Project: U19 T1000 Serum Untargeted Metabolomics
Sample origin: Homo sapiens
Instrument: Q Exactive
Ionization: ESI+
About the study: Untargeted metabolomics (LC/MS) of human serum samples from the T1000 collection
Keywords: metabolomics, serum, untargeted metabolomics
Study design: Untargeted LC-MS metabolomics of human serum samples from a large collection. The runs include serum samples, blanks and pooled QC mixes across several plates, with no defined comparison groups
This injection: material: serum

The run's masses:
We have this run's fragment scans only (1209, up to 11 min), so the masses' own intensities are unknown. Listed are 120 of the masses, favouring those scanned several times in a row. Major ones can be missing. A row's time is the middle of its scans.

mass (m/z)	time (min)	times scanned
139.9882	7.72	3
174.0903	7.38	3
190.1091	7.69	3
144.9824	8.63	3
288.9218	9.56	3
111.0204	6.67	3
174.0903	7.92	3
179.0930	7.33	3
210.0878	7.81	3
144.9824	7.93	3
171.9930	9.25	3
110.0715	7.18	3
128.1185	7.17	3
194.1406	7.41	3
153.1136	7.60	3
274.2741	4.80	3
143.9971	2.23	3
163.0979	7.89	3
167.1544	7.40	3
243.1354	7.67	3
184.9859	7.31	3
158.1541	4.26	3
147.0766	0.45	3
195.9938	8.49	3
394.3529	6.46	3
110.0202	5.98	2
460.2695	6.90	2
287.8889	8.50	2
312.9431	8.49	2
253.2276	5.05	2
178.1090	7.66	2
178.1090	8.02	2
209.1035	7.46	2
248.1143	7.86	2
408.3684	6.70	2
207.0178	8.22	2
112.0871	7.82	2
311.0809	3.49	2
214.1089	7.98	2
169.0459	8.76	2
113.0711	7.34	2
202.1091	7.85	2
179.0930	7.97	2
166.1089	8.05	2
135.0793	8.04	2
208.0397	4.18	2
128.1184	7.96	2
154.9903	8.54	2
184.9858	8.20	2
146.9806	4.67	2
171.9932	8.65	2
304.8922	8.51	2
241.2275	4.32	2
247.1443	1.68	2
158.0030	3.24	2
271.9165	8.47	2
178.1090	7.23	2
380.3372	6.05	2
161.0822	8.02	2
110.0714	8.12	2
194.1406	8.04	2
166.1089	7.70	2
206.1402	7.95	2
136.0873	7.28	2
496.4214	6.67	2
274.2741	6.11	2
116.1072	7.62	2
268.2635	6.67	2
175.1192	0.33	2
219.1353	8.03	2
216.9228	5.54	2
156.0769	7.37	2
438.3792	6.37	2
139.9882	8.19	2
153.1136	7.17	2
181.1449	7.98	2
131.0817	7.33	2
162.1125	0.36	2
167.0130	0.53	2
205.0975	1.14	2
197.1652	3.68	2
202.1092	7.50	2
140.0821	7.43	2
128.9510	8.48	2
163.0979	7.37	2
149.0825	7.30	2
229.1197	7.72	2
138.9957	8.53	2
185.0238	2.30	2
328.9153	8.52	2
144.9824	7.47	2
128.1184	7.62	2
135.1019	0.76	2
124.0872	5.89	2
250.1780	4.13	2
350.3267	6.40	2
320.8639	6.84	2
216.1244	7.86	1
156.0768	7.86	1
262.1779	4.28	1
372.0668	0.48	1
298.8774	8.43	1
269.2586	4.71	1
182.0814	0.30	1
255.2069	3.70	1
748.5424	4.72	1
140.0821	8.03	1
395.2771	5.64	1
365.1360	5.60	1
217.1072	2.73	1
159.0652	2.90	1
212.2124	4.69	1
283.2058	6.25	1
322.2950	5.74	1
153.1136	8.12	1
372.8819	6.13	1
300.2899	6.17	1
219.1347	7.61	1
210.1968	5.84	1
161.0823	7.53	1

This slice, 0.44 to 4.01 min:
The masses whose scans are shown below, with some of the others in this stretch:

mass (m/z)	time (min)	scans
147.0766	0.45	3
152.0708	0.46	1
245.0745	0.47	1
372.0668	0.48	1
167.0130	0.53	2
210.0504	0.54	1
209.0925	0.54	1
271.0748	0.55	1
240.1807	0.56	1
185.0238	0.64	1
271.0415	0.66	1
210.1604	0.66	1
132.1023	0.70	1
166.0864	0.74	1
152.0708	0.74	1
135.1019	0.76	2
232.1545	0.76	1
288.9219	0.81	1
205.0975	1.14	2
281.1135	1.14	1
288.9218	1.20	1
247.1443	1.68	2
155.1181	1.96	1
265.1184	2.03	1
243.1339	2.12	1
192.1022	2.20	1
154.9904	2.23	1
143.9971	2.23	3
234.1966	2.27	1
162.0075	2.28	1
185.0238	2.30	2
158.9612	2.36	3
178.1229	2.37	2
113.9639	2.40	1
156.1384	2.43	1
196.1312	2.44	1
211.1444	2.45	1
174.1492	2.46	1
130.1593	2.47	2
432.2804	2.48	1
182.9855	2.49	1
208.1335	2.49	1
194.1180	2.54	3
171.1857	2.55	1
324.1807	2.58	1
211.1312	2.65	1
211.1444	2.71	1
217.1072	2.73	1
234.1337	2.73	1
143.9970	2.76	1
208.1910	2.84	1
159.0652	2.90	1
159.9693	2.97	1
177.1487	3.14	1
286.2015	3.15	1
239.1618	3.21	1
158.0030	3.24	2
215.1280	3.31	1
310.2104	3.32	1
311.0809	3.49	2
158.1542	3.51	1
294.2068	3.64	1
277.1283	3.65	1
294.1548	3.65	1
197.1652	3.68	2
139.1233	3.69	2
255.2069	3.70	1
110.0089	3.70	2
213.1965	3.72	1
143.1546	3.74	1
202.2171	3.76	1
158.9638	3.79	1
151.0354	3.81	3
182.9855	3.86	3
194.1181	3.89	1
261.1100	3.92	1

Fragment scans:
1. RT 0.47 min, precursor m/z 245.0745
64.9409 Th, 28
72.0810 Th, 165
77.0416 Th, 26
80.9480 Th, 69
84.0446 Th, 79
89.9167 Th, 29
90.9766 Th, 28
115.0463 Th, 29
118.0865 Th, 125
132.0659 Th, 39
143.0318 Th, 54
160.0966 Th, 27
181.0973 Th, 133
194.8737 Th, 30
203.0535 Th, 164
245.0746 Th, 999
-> Likely formula C7H14N2O6 ([M+Na]+, ion C7H14N2NaO6+). This ion alone may not settle the call. (p = 0.90).
Assigned peaks: 72.0810 C4H10N+; 84.0446 C4H6NO+; 118.0865 C5H12NO2+; 132.0659 C5H10NO3+; 143.0318 C4H8NaO4+; 203.0535 C6H12NaO6+ loss of CH2N2; 245.0746 precursor

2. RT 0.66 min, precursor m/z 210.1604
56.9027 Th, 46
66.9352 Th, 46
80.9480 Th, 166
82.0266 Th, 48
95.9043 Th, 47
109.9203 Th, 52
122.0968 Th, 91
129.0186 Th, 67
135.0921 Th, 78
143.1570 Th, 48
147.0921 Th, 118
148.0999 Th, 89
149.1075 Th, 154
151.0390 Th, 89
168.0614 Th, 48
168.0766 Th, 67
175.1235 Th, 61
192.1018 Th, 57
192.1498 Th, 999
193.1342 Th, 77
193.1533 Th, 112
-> Best ion formula, uncertain: C11H20N3O+. (p = 0.79).
Assigned peaks: 122.0968 C8H12N+ loss of C3H8N2O; 135.0921 C8H11N2+ loss of C3H9NO; 147.0921 C9H11N2+; 149.1075 C9H13N2+ loss of C2H7NO; 175.1235 C11H15N2+ loss of H2O + NH3; 192.1498 C11H18N3+ loss of H2O; 193.1342 C11H17N2O+ loss of NH3

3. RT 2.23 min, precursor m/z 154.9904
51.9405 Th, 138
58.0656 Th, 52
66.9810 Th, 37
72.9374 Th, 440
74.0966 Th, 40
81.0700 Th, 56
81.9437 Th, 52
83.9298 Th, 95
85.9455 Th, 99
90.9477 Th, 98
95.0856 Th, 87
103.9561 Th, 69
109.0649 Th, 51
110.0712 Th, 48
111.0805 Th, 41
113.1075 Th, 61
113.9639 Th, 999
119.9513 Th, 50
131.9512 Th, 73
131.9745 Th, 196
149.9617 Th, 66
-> Reads as inorganic or metal-containing ion. (p = 0.80)

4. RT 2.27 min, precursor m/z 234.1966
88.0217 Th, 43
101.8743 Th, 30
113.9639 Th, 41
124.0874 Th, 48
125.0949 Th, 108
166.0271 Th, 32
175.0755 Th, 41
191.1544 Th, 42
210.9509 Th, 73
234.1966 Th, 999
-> Best ion formula, uncertain: C14H24N3+. This scan alone may not settle the call.

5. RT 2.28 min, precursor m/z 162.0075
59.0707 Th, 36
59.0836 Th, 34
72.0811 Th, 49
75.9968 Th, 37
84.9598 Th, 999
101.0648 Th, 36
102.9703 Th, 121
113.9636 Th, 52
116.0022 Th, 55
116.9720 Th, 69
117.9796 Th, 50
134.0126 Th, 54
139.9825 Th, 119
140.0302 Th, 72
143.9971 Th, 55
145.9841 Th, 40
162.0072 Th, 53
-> Reads as inorganic or metal-containing ion. (p = 0.80)

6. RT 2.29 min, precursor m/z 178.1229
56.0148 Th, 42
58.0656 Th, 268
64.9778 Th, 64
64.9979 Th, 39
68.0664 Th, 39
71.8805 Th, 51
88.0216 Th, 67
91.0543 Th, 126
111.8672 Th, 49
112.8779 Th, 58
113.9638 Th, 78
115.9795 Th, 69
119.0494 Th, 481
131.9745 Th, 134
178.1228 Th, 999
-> The ion is C11H16NO+. This scan alone may not settle the call. (p = 0.98).
Assigned peaks: 58.0656 C3H8N+; 91.0543 C7H7+ loss of C4H9NO; 119.0494 C8H7O+ loss of C3H9N; 178.1228 precursor

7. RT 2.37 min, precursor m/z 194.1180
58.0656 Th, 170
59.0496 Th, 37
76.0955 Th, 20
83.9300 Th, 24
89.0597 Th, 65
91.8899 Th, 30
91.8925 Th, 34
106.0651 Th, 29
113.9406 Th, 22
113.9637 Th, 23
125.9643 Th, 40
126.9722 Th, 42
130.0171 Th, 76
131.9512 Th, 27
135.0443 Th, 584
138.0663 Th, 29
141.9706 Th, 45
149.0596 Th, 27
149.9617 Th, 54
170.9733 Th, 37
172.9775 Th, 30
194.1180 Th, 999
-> Best ion formula, uncertain: C11H16NO2+. (p = 0.66).
Structure candidates for C11H16NO2 [M]+, most likely first: (3-carboxyphenyl)methyl-trimethylazanium, C[N+](C)(C)Cc1cccc(C(=O)O)c1, p=0.39; (4-carboxyphenyl)methyl-trimethylazanium, C[N+](C)(C)Cc1ccc(C(=O)O)cc1, p=0.05; something else, p=0.56
Assigned peaks: 58.0656 C3H8N+; 59.0496 C3H7O+; 106.0651 C7H8N+ loss of C4H8O2; 135.0443 C8H7O2+ loss of C3H9N; 149.0596 C9H9O2+ loss of C2H7N; 194.1180 precursor

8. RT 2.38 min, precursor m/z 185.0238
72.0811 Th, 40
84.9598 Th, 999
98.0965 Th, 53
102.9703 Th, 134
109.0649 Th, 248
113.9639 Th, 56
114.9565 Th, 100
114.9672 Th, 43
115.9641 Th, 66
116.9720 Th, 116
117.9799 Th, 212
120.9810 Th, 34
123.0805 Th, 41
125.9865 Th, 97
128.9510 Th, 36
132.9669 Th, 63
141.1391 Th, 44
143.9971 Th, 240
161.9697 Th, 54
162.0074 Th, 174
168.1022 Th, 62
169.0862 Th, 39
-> Reads as inorganic or metal-containing ion. (p = 0.80)

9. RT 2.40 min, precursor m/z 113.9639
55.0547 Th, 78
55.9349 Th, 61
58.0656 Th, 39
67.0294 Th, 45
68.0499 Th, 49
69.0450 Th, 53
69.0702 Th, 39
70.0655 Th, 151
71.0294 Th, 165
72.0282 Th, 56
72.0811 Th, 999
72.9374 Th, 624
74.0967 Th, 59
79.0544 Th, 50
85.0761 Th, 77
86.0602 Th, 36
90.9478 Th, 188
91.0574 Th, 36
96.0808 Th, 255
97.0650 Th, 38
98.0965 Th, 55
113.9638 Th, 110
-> No confident formula. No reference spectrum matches.

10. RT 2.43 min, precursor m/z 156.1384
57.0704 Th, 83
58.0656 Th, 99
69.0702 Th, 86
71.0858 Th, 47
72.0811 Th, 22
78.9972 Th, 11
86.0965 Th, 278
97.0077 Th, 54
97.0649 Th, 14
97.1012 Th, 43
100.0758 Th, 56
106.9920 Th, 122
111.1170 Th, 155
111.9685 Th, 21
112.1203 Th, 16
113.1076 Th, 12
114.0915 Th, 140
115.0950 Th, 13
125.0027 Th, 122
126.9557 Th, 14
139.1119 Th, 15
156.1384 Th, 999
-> Tentatively the lipid FA 9:1 amide (C9H17NO, [M+H]+). (p = 0.61).
Assigned peaks: 57.0704 C4H9+ loss of C5H9NO; 58.0656 C3H8N+ loss of C6H10O; 69.0702 C5H9+ loss of C4H9NO; 71.0858 C5H11+ loss of C4H7NO; 72.0811 C4H10N+ loss of C5H8O; 86.0965 C5H12N+ loss of C4H6O; 97.0649 C6H9O+ loss of C3H9N; 97.1012 C7H13+ loss of C2H5NO; 100.0758 C5H10NO+ loss of C4H8; 111.1170 C8H15+ loss of CH3NO; 114.0915 C6H12NO+ loss of C3H6; 139.1119 C9H15O+ loss of NH3; 156.1384 precursor

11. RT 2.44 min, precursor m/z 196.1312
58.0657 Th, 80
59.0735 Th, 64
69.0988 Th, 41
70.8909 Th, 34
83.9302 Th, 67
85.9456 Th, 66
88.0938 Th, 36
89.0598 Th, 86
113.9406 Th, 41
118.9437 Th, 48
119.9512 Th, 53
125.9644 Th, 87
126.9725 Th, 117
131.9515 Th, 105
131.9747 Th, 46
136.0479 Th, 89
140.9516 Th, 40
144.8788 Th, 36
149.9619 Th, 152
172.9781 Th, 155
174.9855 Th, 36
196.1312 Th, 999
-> The ion is C9H19NNaO2+. This ion alone may not settle the call.

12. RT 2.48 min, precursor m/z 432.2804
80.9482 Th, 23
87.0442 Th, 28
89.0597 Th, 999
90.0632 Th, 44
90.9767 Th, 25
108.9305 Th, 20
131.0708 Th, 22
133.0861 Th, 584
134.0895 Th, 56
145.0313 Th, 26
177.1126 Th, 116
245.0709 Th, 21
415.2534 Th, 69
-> Likely Nonaethylene glycol, OCCOCCOCCOCCOCCOCCOCCOCCOCCO (C18H38O10, [M+NH4]+). (p = 0.86).
Structure candidates for C18H38O10 [M+NH4]+, most likely first: Nonaethylene glycol, OCCOCCOCCOCCOCCOCCOCCOCCOCCO, p=0.86; something else, p=0.14
Assigned peaks: 89.0597 C4H9O2+ (*CCOCCO); 133.0861 C6H13O3+ (*CCOCCOCCO); 177.1126 C8H17O4+ (*CCOCCOCCOCCO); 415.2534 C18H39O10+ loss of NH3

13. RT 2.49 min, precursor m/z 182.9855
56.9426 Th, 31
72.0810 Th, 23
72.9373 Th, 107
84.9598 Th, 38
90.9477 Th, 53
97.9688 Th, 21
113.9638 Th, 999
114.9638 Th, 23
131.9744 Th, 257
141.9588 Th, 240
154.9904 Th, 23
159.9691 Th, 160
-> Reads as inorganic or metal-containing ion. (p = 0.80)

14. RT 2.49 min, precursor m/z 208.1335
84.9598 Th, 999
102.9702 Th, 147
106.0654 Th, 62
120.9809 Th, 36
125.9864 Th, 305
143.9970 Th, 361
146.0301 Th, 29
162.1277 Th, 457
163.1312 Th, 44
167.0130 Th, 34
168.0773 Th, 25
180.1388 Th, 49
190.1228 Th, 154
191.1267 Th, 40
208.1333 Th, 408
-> Best ion formula, uncertain: C12H18NO2+. The call may need more than this one scan. Much of the strong signal is not assigned to this ion.

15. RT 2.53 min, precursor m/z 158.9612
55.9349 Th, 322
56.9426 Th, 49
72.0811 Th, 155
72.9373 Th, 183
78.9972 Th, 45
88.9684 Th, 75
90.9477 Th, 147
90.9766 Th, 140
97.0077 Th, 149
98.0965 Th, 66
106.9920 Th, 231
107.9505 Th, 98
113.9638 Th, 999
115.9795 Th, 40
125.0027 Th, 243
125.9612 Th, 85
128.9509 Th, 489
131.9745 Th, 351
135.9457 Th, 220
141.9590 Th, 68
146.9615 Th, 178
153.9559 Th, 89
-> Reads as inorganic or metal-containing ion. (p = 0.80)

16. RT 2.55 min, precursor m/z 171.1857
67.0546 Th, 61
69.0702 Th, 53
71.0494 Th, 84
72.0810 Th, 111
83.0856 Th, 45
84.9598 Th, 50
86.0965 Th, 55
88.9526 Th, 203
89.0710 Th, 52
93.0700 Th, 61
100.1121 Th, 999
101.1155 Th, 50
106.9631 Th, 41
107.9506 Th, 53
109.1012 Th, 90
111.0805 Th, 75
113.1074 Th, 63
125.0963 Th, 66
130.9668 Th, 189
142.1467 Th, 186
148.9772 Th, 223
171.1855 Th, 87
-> Likely formula C10H22N2 ([M+H]+, ion C10H23N2+). (p = 0.86).
Assigned peaks: 67.0546 C5H7+; 69.0702 C5H9+; 72.0810 C4H10N+ loss of C6H13N; 83.0856 C6H11+ loss of C4H12N2; 86.0965 C5H12N+ loss of C5H11N; 93.0700 C7H9+; 100.1121 C6H14N+ loss of C4H9N; 113.1074 C6H13N2+ loss of C4H10; 171.1855 precursor

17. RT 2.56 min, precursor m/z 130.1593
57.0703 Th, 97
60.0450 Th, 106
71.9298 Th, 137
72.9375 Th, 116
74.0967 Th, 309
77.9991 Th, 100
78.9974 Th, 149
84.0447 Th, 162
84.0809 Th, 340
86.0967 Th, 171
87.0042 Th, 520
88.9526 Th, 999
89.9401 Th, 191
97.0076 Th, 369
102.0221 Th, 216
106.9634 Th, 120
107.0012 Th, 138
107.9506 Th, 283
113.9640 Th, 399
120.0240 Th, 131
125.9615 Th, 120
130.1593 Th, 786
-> Best ion formula, uncertain: C8H20N+. This scan alone may not settle the call. Much of the strong signal is not assigned to this ion.

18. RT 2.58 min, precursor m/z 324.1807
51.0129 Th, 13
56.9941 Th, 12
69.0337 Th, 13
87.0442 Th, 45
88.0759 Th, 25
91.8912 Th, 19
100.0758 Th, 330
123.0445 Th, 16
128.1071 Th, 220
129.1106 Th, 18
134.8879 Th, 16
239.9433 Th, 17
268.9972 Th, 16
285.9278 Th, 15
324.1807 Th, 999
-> Likely formula C17H25NO5 ([M+H]+, ion C17H26NO5+). (p = 0.97).
Assigned peaks: 87.0442 C4H7O2+; 88.0759 C4H10NO+; 100.0758 C5H10NO+; 123.0445 C7H7O2+; 128.1071 C7H14NO+; 324.1807 precursor

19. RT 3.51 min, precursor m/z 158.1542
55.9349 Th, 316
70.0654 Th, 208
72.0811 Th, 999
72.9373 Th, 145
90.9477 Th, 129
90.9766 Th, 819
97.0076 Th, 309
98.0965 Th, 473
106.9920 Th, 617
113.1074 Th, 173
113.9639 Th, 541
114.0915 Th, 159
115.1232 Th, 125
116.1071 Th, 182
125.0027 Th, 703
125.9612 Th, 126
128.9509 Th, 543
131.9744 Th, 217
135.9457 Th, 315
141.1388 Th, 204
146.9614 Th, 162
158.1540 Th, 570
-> Likely formula C9H19NO ([M+H]+, ion C9H20NO+). Much of the strong signal is not assigned to this ion.

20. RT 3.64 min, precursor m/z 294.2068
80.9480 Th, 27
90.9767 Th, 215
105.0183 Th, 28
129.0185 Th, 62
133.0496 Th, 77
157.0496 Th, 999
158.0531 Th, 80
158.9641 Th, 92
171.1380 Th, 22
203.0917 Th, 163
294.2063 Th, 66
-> Best ion formula, uncertain: C17H28NO3+. The call may need more than this one scan. Much of the strong signal is not assigned to this ion.

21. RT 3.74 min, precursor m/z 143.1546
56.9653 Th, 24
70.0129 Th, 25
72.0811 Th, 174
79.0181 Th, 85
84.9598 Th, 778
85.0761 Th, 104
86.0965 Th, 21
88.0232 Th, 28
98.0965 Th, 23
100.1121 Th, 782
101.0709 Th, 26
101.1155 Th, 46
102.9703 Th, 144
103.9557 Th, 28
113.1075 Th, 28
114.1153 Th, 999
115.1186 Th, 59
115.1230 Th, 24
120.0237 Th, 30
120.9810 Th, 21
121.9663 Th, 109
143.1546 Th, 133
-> Likely formula C8H18N2 ([M+H]+, ion C8H19N2+). (p = 0.75).
Assigned peaks: 72.0811 C4H10N+ loss of C4H9N; 85.0761 C4H9N2+ loss of C4H10; 100.1121 C6H14N+ loss of C2H5N; 143.1546 precursor

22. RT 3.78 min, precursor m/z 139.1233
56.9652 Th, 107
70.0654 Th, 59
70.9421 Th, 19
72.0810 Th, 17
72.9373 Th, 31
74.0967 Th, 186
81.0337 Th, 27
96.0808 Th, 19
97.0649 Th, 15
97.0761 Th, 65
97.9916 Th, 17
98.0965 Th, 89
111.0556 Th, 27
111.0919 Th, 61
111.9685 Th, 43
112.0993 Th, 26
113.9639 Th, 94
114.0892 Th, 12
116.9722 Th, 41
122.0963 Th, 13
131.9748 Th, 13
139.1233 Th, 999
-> Best ion formula, uncertain: C8H15N2+. The call may need more than this one scan. (p = 0.73).
Assigned peaks: 70.0654 C4H8N+ loss of C4H7N; 72.0810 C4H10N+ loss of C4H5N; 74.0967 C4H12N+ loss of C4H3N; 96.0808 C6H10N+ loss of C2H5N; 97.0761 C5H9N2+ loss of C3H6; 98.0965 C6H12N+ loss of C2H3N; 111.0919 C6H11N2+ loss of C2H4; 122.0963 C8H12N+ loss of NH3; 139.1233 precursor

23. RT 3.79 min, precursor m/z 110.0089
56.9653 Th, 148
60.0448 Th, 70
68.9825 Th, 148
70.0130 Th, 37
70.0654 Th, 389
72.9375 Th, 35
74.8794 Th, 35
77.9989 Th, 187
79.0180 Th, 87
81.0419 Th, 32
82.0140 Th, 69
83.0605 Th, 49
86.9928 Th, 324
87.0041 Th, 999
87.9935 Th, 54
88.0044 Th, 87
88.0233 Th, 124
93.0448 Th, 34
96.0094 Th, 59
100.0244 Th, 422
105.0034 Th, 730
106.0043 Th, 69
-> Probably not a sample metabolite as such: magnesium adduct ion, MgC3H4NO2+. (p = 0.78)

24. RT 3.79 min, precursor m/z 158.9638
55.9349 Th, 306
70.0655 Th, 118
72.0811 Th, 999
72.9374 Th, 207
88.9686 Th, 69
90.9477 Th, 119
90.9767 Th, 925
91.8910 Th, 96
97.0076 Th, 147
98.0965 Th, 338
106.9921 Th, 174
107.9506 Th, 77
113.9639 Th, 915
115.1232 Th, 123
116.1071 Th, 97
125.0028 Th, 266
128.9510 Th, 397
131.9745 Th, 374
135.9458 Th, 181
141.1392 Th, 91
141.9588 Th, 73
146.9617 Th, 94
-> Reads as salt cluster ion. This scan alone may not settle the call. (p = 0.61)

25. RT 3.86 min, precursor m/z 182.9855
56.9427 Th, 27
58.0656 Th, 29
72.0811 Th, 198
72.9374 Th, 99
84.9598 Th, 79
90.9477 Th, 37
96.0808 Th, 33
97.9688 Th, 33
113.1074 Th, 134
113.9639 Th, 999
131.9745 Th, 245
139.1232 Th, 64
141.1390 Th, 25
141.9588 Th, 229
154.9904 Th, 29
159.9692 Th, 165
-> Reads as inorganic or metal-containing ion. (p = 0.80)

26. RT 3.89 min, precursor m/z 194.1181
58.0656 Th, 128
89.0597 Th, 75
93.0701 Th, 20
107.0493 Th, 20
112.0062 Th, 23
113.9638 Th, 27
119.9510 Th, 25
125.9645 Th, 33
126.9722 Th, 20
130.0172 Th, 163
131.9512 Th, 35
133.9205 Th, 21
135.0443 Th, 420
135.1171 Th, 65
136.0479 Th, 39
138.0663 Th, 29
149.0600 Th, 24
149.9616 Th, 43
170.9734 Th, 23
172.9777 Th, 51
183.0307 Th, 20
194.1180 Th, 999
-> Best ion formula, uncertain: C11H16NO2+. (p = 0.62).
Structure candidates, most likely first: (3-carboxyphenyl)methyl-trimethylazanium, C[N+](C)(C)Cc1cccc(C(=O)O)c1 as [M]+, p=0.34; (4-carboxyphenyl)methyl-trimethylazanium, C[N+](C)(C)Cc1ccc(C(=O)O)cc1 as [M]+, p=0.12; 1,3-Benzodioxolylbutanamine, CCC(N)Cc1ccc2c(c1)OCO2 as [M+H]+, p=0.05; something else, p=0.49
Assigned peaks: 58.0656 C3H8N+; 93.0701 C7H9+; 107.0493 C7H7O+ loss of C4H9NO; 135.0443 C8H7O2+ loss of C3H9N; 135.1171 C10H15+ loss of CHNO2; 149.0600 C9H9O2+ loss of C2H7N; 194.1180 precursor

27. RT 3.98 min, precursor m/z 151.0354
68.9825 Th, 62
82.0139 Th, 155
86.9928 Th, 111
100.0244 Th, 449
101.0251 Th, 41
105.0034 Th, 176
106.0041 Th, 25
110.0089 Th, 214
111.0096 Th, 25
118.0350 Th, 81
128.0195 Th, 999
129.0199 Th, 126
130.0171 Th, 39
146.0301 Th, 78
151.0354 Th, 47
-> Probably not a sample metabolite as such: magnesium adduct ion, MgC5H7N2O2+. (p = 0.79)

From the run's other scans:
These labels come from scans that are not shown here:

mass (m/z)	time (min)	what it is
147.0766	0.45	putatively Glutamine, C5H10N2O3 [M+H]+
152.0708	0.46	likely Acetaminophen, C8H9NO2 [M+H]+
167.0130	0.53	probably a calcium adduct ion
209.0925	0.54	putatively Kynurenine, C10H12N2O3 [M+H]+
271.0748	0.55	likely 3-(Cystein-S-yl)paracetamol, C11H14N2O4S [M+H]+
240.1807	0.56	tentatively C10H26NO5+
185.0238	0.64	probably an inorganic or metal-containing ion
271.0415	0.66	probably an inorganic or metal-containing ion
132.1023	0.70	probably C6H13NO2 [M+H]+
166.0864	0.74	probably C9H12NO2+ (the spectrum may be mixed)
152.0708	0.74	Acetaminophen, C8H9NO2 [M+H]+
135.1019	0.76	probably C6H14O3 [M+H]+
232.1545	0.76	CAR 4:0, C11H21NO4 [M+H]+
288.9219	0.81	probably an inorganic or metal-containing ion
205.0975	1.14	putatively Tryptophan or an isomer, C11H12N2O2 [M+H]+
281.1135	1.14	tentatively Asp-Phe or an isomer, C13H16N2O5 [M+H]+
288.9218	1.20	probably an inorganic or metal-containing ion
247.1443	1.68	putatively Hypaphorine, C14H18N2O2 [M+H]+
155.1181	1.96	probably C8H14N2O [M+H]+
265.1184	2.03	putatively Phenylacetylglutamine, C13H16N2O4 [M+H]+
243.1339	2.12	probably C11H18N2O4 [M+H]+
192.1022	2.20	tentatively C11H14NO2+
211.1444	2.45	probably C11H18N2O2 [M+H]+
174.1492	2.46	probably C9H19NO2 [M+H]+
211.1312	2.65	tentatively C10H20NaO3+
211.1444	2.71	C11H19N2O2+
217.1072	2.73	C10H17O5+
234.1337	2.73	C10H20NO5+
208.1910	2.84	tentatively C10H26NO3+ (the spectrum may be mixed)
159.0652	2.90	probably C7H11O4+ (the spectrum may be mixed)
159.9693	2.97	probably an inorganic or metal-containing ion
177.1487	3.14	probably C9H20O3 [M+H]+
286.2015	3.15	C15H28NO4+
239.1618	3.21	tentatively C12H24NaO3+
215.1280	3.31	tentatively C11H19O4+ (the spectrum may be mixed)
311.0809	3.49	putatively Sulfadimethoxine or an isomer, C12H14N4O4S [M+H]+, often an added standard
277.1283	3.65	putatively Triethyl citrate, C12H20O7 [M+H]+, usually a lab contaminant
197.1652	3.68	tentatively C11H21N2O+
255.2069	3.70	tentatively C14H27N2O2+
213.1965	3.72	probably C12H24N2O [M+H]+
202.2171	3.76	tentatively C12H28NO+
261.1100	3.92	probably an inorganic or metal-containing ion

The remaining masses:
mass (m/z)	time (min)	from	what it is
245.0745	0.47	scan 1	probably C7H14N2O6 [M+Na]+
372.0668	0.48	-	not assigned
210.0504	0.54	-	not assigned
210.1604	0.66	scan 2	tentatively C11H20N3O+
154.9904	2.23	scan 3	probably an inorganic or metal-containing ion
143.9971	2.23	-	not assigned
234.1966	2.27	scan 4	tentatively C14H24N3+
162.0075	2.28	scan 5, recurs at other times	probably an inorganic or metal-containing ion (perhaps background, or a peak's tail)
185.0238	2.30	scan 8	probably an inorganic or metal-containing ion
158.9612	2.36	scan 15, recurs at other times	probably an inorganic or metal-containing ion (perhaps background, or a peak's tail)
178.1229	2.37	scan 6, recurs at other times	probably C11H16NO+ (perhaps background, or a peak's tail)
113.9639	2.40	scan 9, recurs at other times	not assigned (perhaps background, or a peak's tail)
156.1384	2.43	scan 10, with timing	tentatively FA 9:1 amide, C9H17NO [M+H]+, though it may just be [M+H-H2O]+ of the molecule that gives 174.1492 (C9H19NO2)
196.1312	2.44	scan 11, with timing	probably [M+Na]+ of the molecule that gives 174.1492 (C9H19NO2)
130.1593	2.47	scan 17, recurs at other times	tentatively C8H20N+ (the spectrum may be mixed) (perhaps background, or a peak's tail)
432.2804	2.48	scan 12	likely Nonaethylene glycol, C18H38O10 [M+NH4]+, usually a lab contaminant
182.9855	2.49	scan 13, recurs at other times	probably an inorganic or metal-containing ion (perhaps background, or a peak's tail)
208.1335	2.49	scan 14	tentatively C12H18NO2+ (the spectrum may be mixed)
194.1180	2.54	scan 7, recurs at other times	tentatively C11H16NO2+ (perhaps background, or a peak's tail)
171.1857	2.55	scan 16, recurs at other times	probably C10H22N2 [M+H]+ (perhaps background, or a peak's tail)
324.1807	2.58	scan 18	probably C17H25NO5 [M+H]+
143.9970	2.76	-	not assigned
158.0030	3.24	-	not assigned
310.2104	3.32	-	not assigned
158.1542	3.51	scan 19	probably C9H19NO [M+H]+ (the spectrum may be mixed)
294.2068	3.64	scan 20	tentatively C17H28NO3+ (the spectrum may be mixed)
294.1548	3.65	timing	probably [M+NH4]+ of the molecule that gives 277.1283 (putatively Triethyl citrate), usually a lab contaminant
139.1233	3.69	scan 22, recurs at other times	tentatively C8H15N2+ (perhaps background, or a peak's tail)
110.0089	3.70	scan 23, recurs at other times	probably a magnesium adduct ion (perhaps background, or a peak's tail)
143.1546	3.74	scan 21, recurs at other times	probably C8H18N2 [M+H]+ (perhaps background, or a peak's tail)
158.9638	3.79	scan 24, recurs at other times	probably a salt cluster ion (perhaps background, or a peak's tail)
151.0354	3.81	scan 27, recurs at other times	probably a magnesium adduct ion (perhaps background, or a peak's tail)
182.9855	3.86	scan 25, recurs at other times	probably an inorganic or metal-containing ion (perhaps background, or a peak's tail)
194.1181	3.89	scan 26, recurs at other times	tentatively C11H16NO2+ (perhaps background, or a peak's tail)

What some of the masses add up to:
- At 2.46 min, 2 masses probably come from one molecule, C9H19NO2: 174.1492 [M+H]+ and 196.1312 [M+Na]+.
- At 3.65 min, 2 masses probably come from one molecule, putatively Triethyl citrate (C12H20O7), usually a lab contaminant: 277.1283 [M+H]+ and 294.1548 [M+NH4]+.